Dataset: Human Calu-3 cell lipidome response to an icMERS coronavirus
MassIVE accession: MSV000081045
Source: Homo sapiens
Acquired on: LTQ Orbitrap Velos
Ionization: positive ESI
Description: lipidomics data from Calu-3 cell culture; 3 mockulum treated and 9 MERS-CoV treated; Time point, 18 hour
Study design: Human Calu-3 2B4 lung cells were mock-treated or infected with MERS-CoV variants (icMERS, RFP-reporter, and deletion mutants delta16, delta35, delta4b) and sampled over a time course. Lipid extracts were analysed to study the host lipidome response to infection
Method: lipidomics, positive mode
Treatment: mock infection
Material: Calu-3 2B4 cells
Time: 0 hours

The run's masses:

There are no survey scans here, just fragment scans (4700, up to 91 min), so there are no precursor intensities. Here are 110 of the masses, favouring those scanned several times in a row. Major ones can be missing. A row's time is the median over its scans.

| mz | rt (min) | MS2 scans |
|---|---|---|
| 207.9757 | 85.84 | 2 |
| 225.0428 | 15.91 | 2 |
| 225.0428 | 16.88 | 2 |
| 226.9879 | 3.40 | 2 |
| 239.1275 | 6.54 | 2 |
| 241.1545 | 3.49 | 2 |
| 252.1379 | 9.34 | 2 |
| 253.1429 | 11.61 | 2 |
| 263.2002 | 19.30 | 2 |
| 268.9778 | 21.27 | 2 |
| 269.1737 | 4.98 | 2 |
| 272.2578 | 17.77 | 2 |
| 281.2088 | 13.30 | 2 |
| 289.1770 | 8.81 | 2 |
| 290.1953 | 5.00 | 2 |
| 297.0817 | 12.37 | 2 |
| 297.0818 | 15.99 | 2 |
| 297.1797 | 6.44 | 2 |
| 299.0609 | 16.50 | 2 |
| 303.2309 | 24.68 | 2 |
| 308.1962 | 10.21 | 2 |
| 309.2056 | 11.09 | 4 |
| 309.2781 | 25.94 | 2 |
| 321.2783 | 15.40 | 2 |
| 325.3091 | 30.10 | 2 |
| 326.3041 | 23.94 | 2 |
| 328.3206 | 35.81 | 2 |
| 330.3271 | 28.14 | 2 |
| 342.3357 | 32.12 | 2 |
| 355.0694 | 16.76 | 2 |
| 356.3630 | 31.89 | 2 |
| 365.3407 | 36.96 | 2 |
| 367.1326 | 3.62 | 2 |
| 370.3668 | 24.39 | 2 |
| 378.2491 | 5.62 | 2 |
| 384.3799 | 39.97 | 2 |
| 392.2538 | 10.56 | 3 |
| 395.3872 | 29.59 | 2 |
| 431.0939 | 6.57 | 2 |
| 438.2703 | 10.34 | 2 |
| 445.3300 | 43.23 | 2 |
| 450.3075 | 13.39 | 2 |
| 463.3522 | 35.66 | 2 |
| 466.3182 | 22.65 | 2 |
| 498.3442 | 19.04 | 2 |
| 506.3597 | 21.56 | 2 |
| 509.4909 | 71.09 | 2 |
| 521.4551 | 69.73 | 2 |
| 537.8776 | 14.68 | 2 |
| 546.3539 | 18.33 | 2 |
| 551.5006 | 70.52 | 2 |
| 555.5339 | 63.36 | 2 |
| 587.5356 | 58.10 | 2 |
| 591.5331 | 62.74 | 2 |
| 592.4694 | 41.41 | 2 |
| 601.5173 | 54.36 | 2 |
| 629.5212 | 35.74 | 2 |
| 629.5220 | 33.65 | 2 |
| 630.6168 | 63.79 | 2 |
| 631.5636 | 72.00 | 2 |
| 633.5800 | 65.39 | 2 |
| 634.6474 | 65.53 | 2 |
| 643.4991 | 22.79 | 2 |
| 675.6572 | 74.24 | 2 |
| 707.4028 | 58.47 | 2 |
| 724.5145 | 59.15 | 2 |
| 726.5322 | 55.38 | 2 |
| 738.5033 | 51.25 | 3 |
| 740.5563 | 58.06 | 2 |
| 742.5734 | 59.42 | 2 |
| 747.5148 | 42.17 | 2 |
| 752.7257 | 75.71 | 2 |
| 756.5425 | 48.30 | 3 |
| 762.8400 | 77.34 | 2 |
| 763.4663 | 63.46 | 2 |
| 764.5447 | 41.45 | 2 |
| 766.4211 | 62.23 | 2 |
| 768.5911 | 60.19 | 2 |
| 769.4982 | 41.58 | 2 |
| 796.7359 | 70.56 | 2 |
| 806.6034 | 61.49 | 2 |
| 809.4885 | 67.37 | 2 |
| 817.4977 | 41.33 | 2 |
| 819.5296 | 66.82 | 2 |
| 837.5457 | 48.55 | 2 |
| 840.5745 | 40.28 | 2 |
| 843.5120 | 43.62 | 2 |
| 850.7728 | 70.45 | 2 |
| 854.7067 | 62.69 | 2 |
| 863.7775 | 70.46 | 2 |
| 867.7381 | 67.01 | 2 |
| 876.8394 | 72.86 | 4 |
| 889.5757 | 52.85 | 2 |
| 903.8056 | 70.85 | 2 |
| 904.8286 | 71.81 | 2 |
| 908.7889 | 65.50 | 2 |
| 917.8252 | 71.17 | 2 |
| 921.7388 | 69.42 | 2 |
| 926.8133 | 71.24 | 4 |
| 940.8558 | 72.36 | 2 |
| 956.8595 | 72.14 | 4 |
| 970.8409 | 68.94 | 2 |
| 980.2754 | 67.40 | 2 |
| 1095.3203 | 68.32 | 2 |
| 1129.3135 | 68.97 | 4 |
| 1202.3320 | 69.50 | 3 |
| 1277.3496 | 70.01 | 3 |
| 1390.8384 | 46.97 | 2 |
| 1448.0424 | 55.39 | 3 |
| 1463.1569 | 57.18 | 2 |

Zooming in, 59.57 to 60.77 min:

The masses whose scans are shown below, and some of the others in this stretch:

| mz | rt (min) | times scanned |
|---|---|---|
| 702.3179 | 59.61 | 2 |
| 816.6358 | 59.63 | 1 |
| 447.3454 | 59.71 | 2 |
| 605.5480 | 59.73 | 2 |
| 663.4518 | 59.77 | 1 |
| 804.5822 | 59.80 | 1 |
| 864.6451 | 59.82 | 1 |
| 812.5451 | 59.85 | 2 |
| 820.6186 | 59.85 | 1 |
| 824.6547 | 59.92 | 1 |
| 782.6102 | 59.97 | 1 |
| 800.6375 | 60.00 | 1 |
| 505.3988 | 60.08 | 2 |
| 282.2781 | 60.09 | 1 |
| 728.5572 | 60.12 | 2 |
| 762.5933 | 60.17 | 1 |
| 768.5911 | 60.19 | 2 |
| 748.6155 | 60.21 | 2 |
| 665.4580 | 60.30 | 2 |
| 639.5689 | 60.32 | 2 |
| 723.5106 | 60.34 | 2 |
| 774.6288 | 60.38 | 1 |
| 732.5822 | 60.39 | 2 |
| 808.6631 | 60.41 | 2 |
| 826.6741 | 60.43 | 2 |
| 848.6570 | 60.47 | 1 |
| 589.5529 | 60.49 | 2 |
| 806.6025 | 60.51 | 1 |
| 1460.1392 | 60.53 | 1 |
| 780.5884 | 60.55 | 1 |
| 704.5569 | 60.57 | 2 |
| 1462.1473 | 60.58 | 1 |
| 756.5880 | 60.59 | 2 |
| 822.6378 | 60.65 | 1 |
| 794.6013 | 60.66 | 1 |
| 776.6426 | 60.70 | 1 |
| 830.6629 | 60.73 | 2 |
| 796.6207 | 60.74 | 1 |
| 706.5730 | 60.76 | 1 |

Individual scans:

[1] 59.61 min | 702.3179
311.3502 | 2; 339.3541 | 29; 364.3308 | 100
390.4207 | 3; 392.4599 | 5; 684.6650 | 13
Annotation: Ranked ion formulas (unconfirmed): C31H54NNaO13P+, score 0.17.

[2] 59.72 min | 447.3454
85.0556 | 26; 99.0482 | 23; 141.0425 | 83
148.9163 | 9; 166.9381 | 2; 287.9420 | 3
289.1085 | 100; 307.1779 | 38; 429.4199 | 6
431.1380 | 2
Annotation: Tentative composition C28H47O4+. A better scan would help confirm this. Some main peaks are unassigned, so the spectrum may be mixed.

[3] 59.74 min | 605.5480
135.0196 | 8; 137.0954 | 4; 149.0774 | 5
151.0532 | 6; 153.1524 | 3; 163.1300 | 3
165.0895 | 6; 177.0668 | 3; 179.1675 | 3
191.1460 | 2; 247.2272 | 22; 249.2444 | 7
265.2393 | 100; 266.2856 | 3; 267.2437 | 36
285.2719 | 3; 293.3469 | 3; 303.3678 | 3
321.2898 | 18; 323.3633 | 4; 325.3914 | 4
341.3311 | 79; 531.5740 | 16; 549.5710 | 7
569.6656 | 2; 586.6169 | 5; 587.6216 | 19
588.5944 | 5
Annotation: Tentative composition C39H73O4+. A better scan would help confirm this.

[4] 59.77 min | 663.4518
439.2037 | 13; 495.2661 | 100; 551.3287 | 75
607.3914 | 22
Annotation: [M+H]+ of C42H63O4P; probably Tris(2,4-di-tert-butylphenyl)phosphate, CC(C)(C)c1ccc(OP(=O)(Oc2ccc(C(C)(C)C)cc2C(C)(C)C)Oc2ccc(C(C)(C)C)cc2C(C)(C)C)c(C(C)(C)C)c1 or a near isomer. Estimated probability 0.75. Likely class: Organic phosphoric acids and derivatives.
Chance of each structure for C42H63O4P [M+H]+:
Tris(2,4-di-tert-butylphenyl)phosphate, CC(C)(C)c1ccc(OP(=O)(Oc2ccc(C(C)(C)C)cc2C(C)(C)C)Oc2ccc(C(C)(C)C)cc2C(C)(C)C)c(C(C)(C)C)c1 40%
tris(3,5-ditert-butylphenyl) phosphate, CC(C)(C)c1cc(OP(=O)(Oc2cc(C(C)(C)C)cc(C(C)(C)C)c2)Oc2cc(C(C)(C)C)cc(C(C)(C)C)c2)cc(C(C)(C)C)c1 4%
not listed 56%
Peak assignments:
439.2037: C26H32O4P+
495.2661: C30H40O4P+
551.3287: C34H48O4P+
607.3914: C38H56O4P+ (loss of C4H8)

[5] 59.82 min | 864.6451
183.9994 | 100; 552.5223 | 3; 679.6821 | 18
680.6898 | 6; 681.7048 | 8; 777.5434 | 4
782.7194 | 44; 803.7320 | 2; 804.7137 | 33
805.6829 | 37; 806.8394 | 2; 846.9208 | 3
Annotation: Tentative composition C50H91NO8P+.

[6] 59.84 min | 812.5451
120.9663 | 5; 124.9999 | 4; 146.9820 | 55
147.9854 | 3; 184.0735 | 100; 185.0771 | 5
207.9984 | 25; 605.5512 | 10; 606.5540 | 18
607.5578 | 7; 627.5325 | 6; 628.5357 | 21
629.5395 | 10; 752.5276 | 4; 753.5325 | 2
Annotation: Tentatively the lipid PS 38:4 (C44H78NO10P, [M+H]+). A better scan would help confirm this. Estimated probability 0.70.
Peak assignments:
184.0735: C5H15NO4P+
605.5512: C39H73O4+
627.5325: C41H71O4+

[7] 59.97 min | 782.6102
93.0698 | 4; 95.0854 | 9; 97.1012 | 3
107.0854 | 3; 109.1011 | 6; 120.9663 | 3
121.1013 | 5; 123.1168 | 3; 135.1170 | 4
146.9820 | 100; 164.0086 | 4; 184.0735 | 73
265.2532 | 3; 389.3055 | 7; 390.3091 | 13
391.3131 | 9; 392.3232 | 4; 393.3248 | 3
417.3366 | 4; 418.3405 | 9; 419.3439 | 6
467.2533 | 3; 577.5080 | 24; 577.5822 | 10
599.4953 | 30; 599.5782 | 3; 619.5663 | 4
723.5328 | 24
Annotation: Fragments with one fitting formula: 109.1011 C8H13+, 95.0854 C7H11+.

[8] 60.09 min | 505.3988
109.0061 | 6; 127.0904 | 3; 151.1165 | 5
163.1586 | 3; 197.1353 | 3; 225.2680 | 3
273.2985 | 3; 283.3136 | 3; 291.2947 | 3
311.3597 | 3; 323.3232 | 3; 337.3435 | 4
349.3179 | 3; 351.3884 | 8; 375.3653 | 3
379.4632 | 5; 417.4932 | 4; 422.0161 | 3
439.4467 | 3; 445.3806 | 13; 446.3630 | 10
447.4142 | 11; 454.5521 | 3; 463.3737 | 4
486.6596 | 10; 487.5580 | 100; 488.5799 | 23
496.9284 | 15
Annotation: Tentative composition C30H53N2O4+. A better scan would help confirm this.

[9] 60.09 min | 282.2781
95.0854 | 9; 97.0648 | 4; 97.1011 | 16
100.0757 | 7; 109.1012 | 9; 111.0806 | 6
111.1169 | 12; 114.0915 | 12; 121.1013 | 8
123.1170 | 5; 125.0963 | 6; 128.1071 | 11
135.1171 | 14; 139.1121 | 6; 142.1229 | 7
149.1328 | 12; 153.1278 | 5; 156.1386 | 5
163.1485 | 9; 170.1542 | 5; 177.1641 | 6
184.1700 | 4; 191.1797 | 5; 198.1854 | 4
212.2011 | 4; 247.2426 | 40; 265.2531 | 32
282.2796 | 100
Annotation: C18H35NO, seen as [M+H]+: FA 18:1 amide. Compound class: fatty acid amide.
Peak assignments:
95.0854: C7H11+
97.0648: C6H9O+
97.1011: C7H13+
100.0757: C5H10NO+
109.1012: C8H13+
111.0806: C7H11O+
111.1169: C8H15+
114.0915: C6H12NO+
121.1013: C9H13+
123.1170: C9H15+
125.0963: C8H13O+
128.1071: C7H14NO+
135.1171: C10H15+
139.1121: C9H15O+
142.1229: C8H16NO+
149.1328: C11H17+
153.1278: C10H17O+
156.1386: C9H18NO+
170.1542: C10H20NO+
184.1700: C11H22NO+ (loss of C7H14)
198.1854: C12H24NO+ (loss of C6H12)
212.2011: C13H26NO+ (loss of C5H10)
247.2426: C18H31+ (loss of H2O + NH3)
265.2531: C18H33O+ (loss of NH3)
282.2796: precursor

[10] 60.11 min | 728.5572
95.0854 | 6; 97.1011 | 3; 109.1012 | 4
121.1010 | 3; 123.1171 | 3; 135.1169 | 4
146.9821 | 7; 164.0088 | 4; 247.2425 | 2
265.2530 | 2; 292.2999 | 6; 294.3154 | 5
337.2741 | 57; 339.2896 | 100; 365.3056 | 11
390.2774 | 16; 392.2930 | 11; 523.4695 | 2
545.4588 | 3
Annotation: Ion C41H79NO7P+, likely [M+H]+ of C41H78NO7P; structure open. Estimated probability 0.99. Likely class: Glycerophospholipids.
Peak assignments:
95.0854: C7H11+
292.2999: C20H38N+
294.3154: C20H40N+
337.2741: C21H37O3+
339.2896: C21H39O3+
365.3056: C23H41O3+
390.2774: C20H41NO4P+
392.2930: C20H43NO4P+

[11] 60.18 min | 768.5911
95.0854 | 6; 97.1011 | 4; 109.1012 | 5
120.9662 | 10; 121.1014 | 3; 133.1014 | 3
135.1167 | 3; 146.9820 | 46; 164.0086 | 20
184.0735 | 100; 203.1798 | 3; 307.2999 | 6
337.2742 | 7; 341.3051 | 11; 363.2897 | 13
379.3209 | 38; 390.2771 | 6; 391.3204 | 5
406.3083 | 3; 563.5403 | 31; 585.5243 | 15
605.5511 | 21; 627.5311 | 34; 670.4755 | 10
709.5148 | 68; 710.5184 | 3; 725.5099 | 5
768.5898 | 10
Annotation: Tentatively the lipid PC 36:2 (C44H84NO8P, [M+H-H2O]+). A better scan would help confirm this. Estimated probability 0.52.
Peak assignments:
95.0854: C7H11+
109.1012: C8H13+
184.0735: C5H15NO4P+
307.2999: C21H39O+
337.2742: C21H37O3+
341.3051: C21H41O3+
363.2897: C23H39O3+
379.3209: C24H43O3+
390.2771: C20H41NO4P+
391.3204: C25H43O3+
563.5403: C37H71O3+
585.5243: C39H69O3+
605.5511: C39H73O4+
709.5148: C41H74O7P+ (loss of C3H9N)
768.5898: precursor

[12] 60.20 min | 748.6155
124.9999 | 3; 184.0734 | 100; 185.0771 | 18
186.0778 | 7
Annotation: Lipid: PC O-34:0 (C42H86NO7P, [M+H]+).
Peak assignments:
184.0734: C5H15NO4P+

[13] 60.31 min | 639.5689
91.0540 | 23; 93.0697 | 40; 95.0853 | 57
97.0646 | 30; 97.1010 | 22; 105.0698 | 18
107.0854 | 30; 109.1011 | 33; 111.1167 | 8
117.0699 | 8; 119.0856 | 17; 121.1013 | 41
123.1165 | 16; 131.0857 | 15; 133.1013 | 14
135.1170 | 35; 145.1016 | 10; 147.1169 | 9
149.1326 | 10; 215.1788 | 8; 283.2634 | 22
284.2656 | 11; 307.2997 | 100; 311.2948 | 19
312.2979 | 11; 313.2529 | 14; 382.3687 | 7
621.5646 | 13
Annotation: Tentative composition C43H75O3+.
Peak assignments:
91.0540: C7H7+
93.0697: C7H9+
95.0853: C7H11+
97.0646: C6H9O+
97.1010: C7H13+
105.0698: C8H9+
107.0854: C8H11+
109.1011: C8H13+
111.1167: C8H15+
117.0699: C9H9+
119.0856: C9H11+
121.1013: C9H13+
123.1165: C9H15+
131.0857: C10H11+
133.1013: C10H13+
135.1170: C10H15+
145.1016: C11H13+
147.1169: C11H15+
149.1326: C11H17+
215.1788: C16H23+
283.2634: C18H35O2+
307.2997: C21H39O+
311.2948: C20H39O2+
313.2529: C22H33O+

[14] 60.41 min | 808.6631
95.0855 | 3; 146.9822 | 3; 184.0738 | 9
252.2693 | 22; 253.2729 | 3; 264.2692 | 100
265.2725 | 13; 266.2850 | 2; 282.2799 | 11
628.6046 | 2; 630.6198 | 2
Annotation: The fragments point to hexosylceramide: HexCer 18:1;O2/24:2, C48H89NO8, [M+H]+.
Peak assignments:
252.2693: C17H34N+
264.2692: C18H34N+
282.2799: C18H36NO+

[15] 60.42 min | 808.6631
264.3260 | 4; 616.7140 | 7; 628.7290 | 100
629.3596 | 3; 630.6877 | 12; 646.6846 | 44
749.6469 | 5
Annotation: Ion formula C48H90NO8+; adduct and structure open. A better scan would help confirm this. Some main peaks are unassigned, so the spectrum may be mixed.

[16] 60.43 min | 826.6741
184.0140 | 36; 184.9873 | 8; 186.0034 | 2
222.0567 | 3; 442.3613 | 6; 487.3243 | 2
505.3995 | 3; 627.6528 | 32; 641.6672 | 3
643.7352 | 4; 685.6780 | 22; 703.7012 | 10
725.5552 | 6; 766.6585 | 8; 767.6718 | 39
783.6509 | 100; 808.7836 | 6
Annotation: Tentative composition C48H92NO9+. A better scan would help confirm this.

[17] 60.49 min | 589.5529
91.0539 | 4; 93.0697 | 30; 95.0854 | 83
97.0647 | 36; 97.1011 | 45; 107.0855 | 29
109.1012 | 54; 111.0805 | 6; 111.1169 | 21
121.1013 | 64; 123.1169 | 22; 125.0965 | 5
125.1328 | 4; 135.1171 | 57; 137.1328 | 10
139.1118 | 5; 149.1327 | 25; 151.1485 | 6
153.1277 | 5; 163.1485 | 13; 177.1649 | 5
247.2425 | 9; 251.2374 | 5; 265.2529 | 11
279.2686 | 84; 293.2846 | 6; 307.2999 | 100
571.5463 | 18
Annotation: Ion C39H73O3+, likely [M+H]+ of C39H72O3; structure open. Estimated probability 0.90.
Peak assignments:
91.0539: C7H7+
93.0697: C7H9+
95.0854: C7H11+
97.0647: C6H9O+
97.1011: C7H13+
107.0855: C8H11+
109.1012: C8H13+
111.0805: C7H11O+
111.1169: C8H15+
121.1013: C9H13+
123.1169: C9H15+
125.0965: C8H13O+
135.1171: C10H15+
137.1328: C10H17+
139.1118: C9H15O+
149.1327: C11H17+
151.1485: C11H19+
153.1277: C10H17O+
163.1485: C12H19+
177.1649: C13H21+
247.2425: C18H31+
251.2374: C17H31O+
265.2529: C18H33O+
279.2686: C19H35O+
293.2846: C20H37O+
307.2999: C21H39O+
571.5463: C39H71O2+ (loss of H2O)

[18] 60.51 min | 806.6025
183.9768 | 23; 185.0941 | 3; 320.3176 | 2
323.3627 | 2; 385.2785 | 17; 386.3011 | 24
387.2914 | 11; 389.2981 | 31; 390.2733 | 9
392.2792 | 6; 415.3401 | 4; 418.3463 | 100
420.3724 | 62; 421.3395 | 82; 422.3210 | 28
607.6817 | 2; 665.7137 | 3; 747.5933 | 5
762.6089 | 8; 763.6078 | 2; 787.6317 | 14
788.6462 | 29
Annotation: Tentative composition C47H85NO7P+. A better scan would help confirm this. Estimated probability 0.72.
Peak assignments:
385.2785: C28H35N+•
387.2914: C25H39O3+
392.2792: C23H38NO4+

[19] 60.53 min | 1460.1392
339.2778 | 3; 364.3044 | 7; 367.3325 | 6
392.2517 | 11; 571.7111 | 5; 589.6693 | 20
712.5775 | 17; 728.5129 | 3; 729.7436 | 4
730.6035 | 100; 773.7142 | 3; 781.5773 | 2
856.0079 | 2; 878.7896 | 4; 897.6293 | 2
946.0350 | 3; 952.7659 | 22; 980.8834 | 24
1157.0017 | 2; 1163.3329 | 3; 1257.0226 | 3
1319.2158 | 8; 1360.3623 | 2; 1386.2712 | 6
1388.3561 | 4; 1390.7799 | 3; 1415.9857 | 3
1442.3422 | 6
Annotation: Tentative composition C82H161N2O14P2+. Another ion of the same compound would help confirm this. Some main peaks are unassigned, so the spectrum may be mixed.

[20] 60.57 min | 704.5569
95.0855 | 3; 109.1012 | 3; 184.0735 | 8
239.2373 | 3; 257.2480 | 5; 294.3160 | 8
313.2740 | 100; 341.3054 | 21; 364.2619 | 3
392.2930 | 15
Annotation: PE O-34:1, C39H78NO7P, [M+H]+ (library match). (ether phosphatidylethanolamine).
Peak assignments:
95.0855: C7H11+
109.1012: C8H13+
184.0735: C5H15NO4P+
239.2373: C16H31O+
257.2480: C16H33O2+
294.3160: C20H40N+
313.2740: C19H37O3+
341.3054: C21H41O3+
364.2619: C18H39NO4P+
392.2930: C20H43NO4P+

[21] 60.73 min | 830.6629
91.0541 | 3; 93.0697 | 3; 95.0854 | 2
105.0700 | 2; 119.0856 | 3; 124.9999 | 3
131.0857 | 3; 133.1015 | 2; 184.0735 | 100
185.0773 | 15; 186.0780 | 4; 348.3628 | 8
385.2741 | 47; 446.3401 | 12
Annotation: PC 39:1, C47H92NO8P, [M+H]+; phosphatidylcholine by its class-specific fragments. Sum composition; the individual chains are not resolved.
Peak assignments:
184.0735: C5H15NO4P+
348.3628: C24H46N+
385.2741: C25H37O3+

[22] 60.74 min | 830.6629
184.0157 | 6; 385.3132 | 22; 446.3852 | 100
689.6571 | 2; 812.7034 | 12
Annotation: Ion C47H93NO8P+, likely [M+H]+ of C47H92NO8P; structure open. Estimated probability 0.85. Likely class: Glycerophospholipids.
Peak assignments:
184.0157: C7H7NO3P+
446.3852: C25H52NO5+

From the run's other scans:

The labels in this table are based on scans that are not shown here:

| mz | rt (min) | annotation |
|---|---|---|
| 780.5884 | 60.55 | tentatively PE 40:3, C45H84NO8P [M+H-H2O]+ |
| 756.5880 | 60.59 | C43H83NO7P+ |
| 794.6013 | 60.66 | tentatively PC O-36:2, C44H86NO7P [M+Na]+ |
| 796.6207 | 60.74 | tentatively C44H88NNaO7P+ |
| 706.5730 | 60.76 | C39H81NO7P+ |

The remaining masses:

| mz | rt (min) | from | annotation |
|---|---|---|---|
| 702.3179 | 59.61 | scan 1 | not assigned |
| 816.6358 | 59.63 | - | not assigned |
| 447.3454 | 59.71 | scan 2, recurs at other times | tentatively C28H47O4+ (the spectrum may be mixed) (perhaps background, or a peak's tail) |
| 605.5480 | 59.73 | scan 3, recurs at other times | tentatively C39H73O4+ (perhaps background, or a peak's tail) |
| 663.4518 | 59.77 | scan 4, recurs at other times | likely Tris(2,4-di-tert-butylphenyl)phosphate or an isomer, C42H63O4P [M+H]+, usually a lab contaminant (perhaps background, or a peak's tail) |
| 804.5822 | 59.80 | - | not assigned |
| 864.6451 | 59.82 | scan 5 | tentatively C50H91NO8P+ |
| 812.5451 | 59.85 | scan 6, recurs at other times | tentatively PS 38:4, C44H78NO10P [M+H]+ (perhaps background, or a peak's tail) |
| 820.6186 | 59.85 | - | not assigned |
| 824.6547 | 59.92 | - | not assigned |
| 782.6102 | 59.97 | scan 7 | not assigned |
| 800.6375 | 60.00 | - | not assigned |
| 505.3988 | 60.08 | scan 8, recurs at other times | tentatively C30H53N2O4+ (perhaps background, or a peak's tail) |
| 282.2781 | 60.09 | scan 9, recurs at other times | putatively FA 18:1 amide, C18H35NO [M+H]+, usually a lab contaminant (perhaps background, or a peak's tail) |
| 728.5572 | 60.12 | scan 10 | probably C41H78NO7P [M+H]+ |
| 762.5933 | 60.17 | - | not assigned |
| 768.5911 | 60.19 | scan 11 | tentatively PC 36:2, C44H84NO8P [M+H-H2O]+ |
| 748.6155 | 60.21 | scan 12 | PC O-34:0, C42H86NO7P [M+H]+ |
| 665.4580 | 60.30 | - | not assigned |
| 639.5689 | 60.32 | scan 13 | tentatively C43H75O3+ |
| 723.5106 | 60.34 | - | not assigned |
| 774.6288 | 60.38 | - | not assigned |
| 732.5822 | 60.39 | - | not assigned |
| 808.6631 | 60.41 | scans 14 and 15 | HexCer 18:1;O2/24:2, C48H89NO8 [M+H]+ |
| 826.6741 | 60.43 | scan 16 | tentatively C48H92NO9+ |
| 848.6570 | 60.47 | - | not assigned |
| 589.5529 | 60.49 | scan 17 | probably C39H72O3 [M+H]+ |
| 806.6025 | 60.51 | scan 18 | tentatively C47H85NO7P+ |
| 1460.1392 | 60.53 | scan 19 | tentatively C82H161N2O14P2+ (the spectrum may be mixed) |
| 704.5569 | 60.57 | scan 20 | putatively PE O-34:1, C39H78NO7P [M+H]+ |
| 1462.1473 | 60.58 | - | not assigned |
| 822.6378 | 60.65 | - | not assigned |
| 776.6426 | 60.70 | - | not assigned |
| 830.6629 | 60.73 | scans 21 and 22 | PC 39:1, C47H92NO8P [M+H]+ |